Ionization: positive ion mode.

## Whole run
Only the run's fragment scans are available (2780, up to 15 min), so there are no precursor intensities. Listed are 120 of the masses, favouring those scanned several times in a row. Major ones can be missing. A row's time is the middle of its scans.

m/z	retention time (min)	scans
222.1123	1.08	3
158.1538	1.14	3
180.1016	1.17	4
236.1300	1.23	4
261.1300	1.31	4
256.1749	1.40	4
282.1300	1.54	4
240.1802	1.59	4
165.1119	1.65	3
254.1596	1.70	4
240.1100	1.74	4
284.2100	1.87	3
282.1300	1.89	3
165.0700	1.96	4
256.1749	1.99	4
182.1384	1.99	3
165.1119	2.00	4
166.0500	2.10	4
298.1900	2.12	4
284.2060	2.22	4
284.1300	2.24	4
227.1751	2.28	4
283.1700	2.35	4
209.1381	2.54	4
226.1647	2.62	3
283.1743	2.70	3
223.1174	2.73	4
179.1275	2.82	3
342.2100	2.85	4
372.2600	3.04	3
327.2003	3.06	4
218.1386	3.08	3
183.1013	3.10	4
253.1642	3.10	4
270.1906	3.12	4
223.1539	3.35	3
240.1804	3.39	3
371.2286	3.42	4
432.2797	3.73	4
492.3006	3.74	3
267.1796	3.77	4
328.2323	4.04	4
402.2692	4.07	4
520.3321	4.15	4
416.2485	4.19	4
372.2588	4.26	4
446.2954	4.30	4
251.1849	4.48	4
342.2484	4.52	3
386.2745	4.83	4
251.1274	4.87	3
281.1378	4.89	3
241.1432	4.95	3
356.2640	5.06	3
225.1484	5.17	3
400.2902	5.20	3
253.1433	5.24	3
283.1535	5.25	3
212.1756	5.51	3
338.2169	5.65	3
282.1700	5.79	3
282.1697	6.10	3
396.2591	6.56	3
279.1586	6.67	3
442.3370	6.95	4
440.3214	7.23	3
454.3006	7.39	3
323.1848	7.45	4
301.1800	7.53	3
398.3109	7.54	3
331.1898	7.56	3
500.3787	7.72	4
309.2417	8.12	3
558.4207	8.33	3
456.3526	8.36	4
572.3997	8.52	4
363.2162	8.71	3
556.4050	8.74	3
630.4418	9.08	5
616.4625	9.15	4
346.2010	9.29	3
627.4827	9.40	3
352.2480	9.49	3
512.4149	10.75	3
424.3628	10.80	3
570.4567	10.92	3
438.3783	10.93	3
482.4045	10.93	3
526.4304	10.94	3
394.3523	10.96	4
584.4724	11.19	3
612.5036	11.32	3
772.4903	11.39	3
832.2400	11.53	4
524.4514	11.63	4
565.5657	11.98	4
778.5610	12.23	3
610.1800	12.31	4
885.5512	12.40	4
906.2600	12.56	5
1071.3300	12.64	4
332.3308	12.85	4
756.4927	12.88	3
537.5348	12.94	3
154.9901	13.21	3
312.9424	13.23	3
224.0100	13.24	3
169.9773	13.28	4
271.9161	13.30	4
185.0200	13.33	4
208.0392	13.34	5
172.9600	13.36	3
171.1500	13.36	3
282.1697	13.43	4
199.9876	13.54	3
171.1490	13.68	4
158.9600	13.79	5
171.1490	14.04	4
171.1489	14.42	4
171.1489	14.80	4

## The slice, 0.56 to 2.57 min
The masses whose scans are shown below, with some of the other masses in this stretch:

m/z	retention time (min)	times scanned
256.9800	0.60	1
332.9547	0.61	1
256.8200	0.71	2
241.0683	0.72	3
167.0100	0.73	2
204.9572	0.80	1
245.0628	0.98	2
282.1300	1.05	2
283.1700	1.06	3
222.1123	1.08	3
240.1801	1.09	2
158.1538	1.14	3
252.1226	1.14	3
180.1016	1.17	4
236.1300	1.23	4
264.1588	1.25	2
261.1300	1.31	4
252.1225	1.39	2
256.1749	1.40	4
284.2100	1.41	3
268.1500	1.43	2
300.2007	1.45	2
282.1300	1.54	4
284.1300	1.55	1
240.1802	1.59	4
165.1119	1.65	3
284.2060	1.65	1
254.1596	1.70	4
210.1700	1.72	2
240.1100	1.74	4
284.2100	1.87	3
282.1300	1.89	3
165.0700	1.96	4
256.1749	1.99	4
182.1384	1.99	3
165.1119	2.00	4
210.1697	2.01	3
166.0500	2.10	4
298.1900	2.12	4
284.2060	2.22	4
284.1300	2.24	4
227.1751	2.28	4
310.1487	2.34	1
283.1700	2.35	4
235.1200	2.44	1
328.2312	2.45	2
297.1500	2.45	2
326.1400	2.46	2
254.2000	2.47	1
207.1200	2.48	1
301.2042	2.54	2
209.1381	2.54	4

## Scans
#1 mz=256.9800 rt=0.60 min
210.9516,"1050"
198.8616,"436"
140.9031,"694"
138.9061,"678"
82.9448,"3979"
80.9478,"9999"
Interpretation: Likely inorganic or metal-containing ion.

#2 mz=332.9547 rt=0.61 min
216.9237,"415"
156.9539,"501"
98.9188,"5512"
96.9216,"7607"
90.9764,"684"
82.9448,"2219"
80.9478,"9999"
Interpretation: Likely inorganic or metal-containing ion.

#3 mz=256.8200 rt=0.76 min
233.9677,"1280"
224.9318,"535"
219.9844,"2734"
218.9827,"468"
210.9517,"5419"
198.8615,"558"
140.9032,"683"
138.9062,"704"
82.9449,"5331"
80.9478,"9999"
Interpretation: Likely inorganic or metal-containing ion.

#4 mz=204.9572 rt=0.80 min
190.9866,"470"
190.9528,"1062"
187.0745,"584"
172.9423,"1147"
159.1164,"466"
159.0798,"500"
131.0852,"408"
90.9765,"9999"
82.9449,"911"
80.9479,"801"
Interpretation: Likely inorganic or metal-containing ion. A better scan would help confirm this.

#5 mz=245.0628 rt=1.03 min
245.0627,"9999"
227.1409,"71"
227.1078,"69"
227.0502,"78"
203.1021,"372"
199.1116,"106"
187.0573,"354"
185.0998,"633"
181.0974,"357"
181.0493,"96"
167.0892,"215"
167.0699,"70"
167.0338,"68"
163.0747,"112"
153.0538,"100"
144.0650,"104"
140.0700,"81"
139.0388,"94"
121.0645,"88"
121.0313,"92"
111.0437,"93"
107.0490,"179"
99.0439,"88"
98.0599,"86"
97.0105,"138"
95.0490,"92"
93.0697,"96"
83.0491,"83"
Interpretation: Small ions: 153.0538 C8H9O3+, 140.0700 C7H10NO2+, 121.0645 C8H9O+, 107.0490 C7H7O+, 99.0439 C5H7O2+, 98.0599 C5H8NO+, 95.0490 C6H7O+, 93.0697 C7H9+, 83.0491 C5H7O+.

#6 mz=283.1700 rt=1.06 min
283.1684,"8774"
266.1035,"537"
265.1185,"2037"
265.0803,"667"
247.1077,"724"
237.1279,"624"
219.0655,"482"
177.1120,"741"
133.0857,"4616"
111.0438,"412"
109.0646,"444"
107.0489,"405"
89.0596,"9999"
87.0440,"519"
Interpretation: Small ions: 89.0596 C4H9O2+, 87.0440 C4H7O2+.

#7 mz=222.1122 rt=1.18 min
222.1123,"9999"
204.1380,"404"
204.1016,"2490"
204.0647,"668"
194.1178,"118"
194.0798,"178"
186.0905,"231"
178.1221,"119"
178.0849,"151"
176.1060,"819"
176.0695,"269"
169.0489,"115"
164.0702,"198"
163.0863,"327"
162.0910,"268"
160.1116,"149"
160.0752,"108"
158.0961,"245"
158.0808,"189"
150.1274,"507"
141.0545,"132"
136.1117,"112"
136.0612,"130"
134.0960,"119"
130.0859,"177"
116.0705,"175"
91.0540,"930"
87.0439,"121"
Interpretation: The ion is C12H16NO3+.
Fragment ions: 87.0439 = C4H7O2+ (C8H9NO lost); 91.0540 = C7H7+ (C5H9NO3 lost); 116.0705 = C5H10NO2+ (C7H6O lost); 130.0859 = C6H12NO2+ (C6H4O lost); 134.0960 = C9H12N+ (C3H4O3 lost); 136.1117 = C9H14N+ (C3H2O3 lost); 141.0545 = C7H9O3+ (C5H7N lost); 150.1274 = C10H16N+ (C2O3 lost); 158.0808 = C7H12NO3+ (C5H4 lost); 158.0961 = C11H12N+ (CH2O2 + H2O lost); 160.0752 = C10H10NO+ (C2H6O2 lost); 160.1116 = C11H14N+ (CH2O3 lost); 162.0910 = C10H12NO+ (C2H4O2 lost); 164.0702 = C9H10NO2+ (C3H6O lost); 176.0695 = C10H10NO2+ (C2H6O lost); 176.1060 = C11H14NO+ (CH2O2 lost); 178.0849 = C10H12NO2+ (C2H4O lost); 178.1221 = C11H16NO+ (CO2 lost); 186.0905 = C12H12NO+ (2 H2O lost); 194.0798 = C10H12NO3+ (C2H4 lost); 194.1178 = C11H16NO2+ (CO lost); 204.1016 = C12H14NO2+ (H2O lost); 222.1123 = C12H16NO3+ precursor

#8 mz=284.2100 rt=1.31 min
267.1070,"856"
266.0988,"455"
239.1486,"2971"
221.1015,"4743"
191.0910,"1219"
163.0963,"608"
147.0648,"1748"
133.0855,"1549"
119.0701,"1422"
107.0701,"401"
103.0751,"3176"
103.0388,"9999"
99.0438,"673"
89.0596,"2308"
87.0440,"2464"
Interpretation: Unknown.

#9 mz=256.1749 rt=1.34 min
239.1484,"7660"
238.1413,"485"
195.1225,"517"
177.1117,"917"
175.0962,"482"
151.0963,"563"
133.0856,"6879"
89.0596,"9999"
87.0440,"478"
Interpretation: Tentatively pentaethylene glycol, OCCOCCOCCOCCOCCO (C10H22O6, [M+NH4]+). Likely class: Organooxygen compounds.
Fragment ions: 87.0440 = C4H7O2+; 89.0596 = C4H9O2+; 151.0963 = C6H15O4+ (C4H11NO2 lost); 175.0962 = C8H15O4+; 177.1117 = C8H17O4+; 195.1225 = C8H19O5+ (C2H7NO lost); 239.1484 = C10H23O6+ (NH3 lost)
Candidates for C10H22O6 [M+NH4]+, with the chance of each: pentaethylene glycol, OCCOCCOCCOCCOCCO: 0.51; something else: 0.49

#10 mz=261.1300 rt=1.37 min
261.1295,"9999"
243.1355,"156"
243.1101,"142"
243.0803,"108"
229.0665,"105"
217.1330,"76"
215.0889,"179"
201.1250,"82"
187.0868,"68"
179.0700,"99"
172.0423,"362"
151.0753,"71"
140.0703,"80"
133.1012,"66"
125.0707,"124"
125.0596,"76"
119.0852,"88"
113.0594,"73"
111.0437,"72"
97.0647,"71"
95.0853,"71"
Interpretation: Tentative composition C10H22NaO6+. Another ion of the same compound would help confirm this.

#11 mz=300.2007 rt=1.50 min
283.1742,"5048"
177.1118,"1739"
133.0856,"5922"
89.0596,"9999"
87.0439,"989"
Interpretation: [M+NH4]+ of C12H26O7: Hexaethylene glycol, OCCOCCOCCOCCOCCOCCO.
Fragment ions: 87.0439 = C4H7O2+; 89.0596 = C4H9O2+ (piece *CCOCCO); 283.1742 = C12H27O7+ (NH3 lost)
Candidates for C12H26O7 [M+NH4]+, with the chance of each: Hexaethylene glycol, OCCOCCOCCOCCOCCOCCO: 0.94; something else: 0.06

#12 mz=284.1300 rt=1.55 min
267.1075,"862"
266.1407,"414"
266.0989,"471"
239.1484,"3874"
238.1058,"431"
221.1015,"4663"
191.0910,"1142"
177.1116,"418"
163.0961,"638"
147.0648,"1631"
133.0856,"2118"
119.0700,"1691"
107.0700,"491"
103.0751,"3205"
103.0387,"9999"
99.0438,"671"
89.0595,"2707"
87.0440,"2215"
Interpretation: Small ions: 119.0700 C5H11O3+, 103.0751 C5H11O2+, 103.0387 C4H7O3+, 99.0438 C5H7O2+, 89.0595 C4H9O2+, 87.0440 C4H7O2+.

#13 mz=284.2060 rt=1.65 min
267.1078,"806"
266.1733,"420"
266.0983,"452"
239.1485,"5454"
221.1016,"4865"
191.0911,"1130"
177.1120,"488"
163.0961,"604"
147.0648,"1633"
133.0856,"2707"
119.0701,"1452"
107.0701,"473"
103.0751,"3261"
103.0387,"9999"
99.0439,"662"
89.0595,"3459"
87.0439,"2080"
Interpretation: C12H30NO6+; most likely C12H26O6 as [M+NH4]+. No structure assigned.
Fragment ions: 87.0439 = C4H7O2+; 89.0595 = C4H9O2+; 99.0439 = C5H7O2+; 103.0387 = C4H7O3+; 103.0751 = C5H11O2+; 107.0701 = C4H11O3+ (C8H19NO3 lost); 119.0701 = C5H11O3+; 147.0648 = C6H11O4+; 239.1485 = C10H23O6+ (C2H7N lost)

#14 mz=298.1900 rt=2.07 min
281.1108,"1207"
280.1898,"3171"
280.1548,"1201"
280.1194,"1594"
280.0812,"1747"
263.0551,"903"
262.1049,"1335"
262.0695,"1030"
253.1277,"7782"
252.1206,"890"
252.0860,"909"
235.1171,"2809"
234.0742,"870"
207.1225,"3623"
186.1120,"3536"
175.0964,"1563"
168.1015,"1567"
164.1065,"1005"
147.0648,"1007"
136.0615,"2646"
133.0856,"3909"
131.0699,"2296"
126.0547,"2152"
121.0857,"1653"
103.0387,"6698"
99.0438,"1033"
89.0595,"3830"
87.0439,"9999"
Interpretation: Small ions: 164.1065 C10H14NO+, 89.0595 C4H9O2+, 87.0439 C4H7O2+.

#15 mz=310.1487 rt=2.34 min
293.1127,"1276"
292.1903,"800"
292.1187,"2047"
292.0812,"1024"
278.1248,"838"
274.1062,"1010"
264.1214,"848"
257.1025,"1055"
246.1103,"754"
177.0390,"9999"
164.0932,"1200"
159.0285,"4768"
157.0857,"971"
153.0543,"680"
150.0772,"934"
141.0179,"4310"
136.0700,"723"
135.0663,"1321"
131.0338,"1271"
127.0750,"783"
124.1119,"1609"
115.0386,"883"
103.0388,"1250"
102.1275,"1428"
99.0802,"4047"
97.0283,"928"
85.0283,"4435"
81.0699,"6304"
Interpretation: Small ions: 157.0857 C8H13O3+, 153.0543 C8H9O3+, 131.0338 C5H7O4+, 127.0750 C7H11O2+, 124.1119 C8H14N+, 115.0386 C5H7O3+, 103.0388 C4H7O3+, 102.1275 C6H16N+, 99.0802 C6H11O+, 97.0283 C5H5O2+, 85.0283 C4H5O2+, 81.0699 C6H9+.

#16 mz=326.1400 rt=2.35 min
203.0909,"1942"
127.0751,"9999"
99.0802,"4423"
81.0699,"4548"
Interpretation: Small ions: 127.0751 C7H11O2+, 99.0802 C6H11O+, 81.0699 C6H9+.

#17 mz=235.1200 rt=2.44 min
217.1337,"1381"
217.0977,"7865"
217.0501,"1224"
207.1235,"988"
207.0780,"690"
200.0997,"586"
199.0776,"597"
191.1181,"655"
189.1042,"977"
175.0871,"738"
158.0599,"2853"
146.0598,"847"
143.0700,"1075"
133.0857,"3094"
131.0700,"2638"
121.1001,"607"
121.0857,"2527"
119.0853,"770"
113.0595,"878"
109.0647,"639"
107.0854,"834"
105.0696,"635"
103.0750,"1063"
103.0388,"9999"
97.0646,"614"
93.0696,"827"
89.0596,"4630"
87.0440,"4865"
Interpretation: Small ions: 119.0853 C9H11+, 113.0595 C6H9O2+, 107.0854 C8H11+, 105.0696 C8H9+, 103.0750 C5H11O2+, 97.0646 C6H9O+, 93.0696 C7H9+, 89.0596 C4H9O2+, 87.0440 C4H7O2+.

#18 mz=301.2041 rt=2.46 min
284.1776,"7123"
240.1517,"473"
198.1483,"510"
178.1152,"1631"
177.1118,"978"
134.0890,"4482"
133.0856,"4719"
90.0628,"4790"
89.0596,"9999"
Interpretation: Tentative composition C12H30NO7+. The selected precursor is its M+1 isotope peak.

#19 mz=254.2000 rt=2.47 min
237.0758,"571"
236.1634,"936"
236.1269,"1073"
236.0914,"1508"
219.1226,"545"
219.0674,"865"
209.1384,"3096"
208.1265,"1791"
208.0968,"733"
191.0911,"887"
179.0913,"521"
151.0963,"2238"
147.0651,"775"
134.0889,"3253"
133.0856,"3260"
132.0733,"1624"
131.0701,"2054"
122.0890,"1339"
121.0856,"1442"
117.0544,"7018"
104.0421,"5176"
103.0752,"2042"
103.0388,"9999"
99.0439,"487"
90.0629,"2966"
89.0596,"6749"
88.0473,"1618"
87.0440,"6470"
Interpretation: Not annotated.

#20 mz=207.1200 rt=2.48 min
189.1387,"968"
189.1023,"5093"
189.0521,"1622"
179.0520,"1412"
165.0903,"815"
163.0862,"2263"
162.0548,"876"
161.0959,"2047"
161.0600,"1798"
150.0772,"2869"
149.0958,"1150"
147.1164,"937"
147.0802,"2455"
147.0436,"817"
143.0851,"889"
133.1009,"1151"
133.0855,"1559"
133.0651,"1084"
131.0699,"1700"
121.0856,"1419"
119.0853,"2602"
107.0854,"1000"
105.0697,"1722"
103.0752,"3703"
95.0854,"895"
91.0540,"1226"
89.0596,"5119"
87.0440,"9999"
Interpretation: Small ions: 131.0699 C6H11O3+, 119.0853 C9H11+, 107.0854 C8H11+, 105.0697 C8H9+, 95.0854 C7H11+, 91.0540 C7H7+.

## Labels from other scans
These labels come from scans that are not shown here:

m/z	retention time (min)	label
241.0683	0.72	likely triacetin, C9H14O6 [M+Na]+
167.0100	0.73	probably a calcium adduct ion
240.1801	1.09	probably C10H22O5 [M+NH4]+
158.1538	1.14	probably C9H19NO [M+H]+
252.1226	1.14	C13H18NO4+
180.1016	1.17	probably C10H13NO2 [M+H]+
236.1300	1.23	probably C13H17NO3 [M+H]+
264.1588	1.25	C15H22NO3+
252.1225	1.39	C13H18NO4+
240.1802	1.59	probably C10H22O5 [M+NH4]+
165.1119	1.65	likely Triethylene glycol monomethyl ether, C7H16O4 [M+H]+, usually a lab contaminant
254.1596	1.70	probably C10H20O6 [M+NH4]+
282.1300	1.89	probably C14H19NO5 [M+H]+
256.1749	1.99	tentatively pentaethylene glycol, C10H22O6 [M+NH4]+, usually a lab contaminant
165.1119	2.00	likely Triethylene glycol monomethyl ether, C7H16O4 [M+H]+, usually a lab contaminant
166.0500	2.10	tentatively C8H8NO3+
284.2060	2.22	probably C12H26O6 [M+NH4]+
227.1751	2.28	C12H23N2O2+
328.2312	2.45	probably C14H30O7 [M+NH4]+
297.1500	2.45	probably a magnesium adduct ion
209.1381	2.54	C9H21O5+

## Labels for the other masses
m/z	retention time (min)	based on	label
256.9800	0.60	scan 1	probably an inorganic or metal-containing ion
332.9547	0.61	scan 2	probably an inorganic or metal-containing ion
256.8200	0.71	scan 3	probably an inorganic or metal-containing ion
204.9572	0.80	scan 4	probably an inorganic or metal-containing ion
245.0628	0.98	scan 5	not assigned
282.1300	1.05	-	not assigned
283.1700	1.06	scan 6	not assigned
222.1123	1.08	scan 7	C12H16NO3+
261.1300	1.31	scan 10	tentatively C10H22NaO6+
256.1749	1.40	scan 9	tentatively pentaethylene glycol, C10H22O6 [M+NH4]+, usually a lab contaminant
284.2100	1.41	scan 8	not assigned
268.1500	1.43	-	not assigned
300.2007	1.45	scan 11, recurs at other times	Hexaethylene glycol, C12H26O7 [M+NH4]+, usually a lab contaminant (perhaps background, or a peak's tail)
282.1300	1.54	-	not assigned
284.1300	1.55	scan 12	not assigned
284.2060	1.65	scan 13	probably C12H26O6 [M+NH4]+
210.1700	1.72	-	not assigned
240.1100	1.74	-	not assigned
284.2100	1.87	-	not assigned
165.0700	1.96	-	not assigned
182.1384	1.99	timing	probably [M+NH4]+ of the molecule that gives 165.1119 (likely Triethylene glycol monomethyl ether), usually a lab contaminant
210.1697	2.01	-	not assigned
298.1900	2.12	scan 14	not assigned
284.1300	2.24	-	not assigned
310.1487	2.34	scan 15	not assigned
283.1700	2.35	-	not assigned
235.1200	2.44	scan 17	not assigned
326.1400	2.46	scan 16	not assigned
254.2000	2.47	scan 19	not assigned
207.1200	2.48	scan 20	not assigned
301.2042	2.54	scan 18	perhaps an isotope peak of C12H30NO7+

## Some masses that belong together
- At 2.00 min, 2 masses probably come from one molecule, likely Triethylene glycol monomethyl ether (C7H16O4), usually a lab contaminant: 165.1119 [M+H]+ and 182.1384 [M+NH4]+.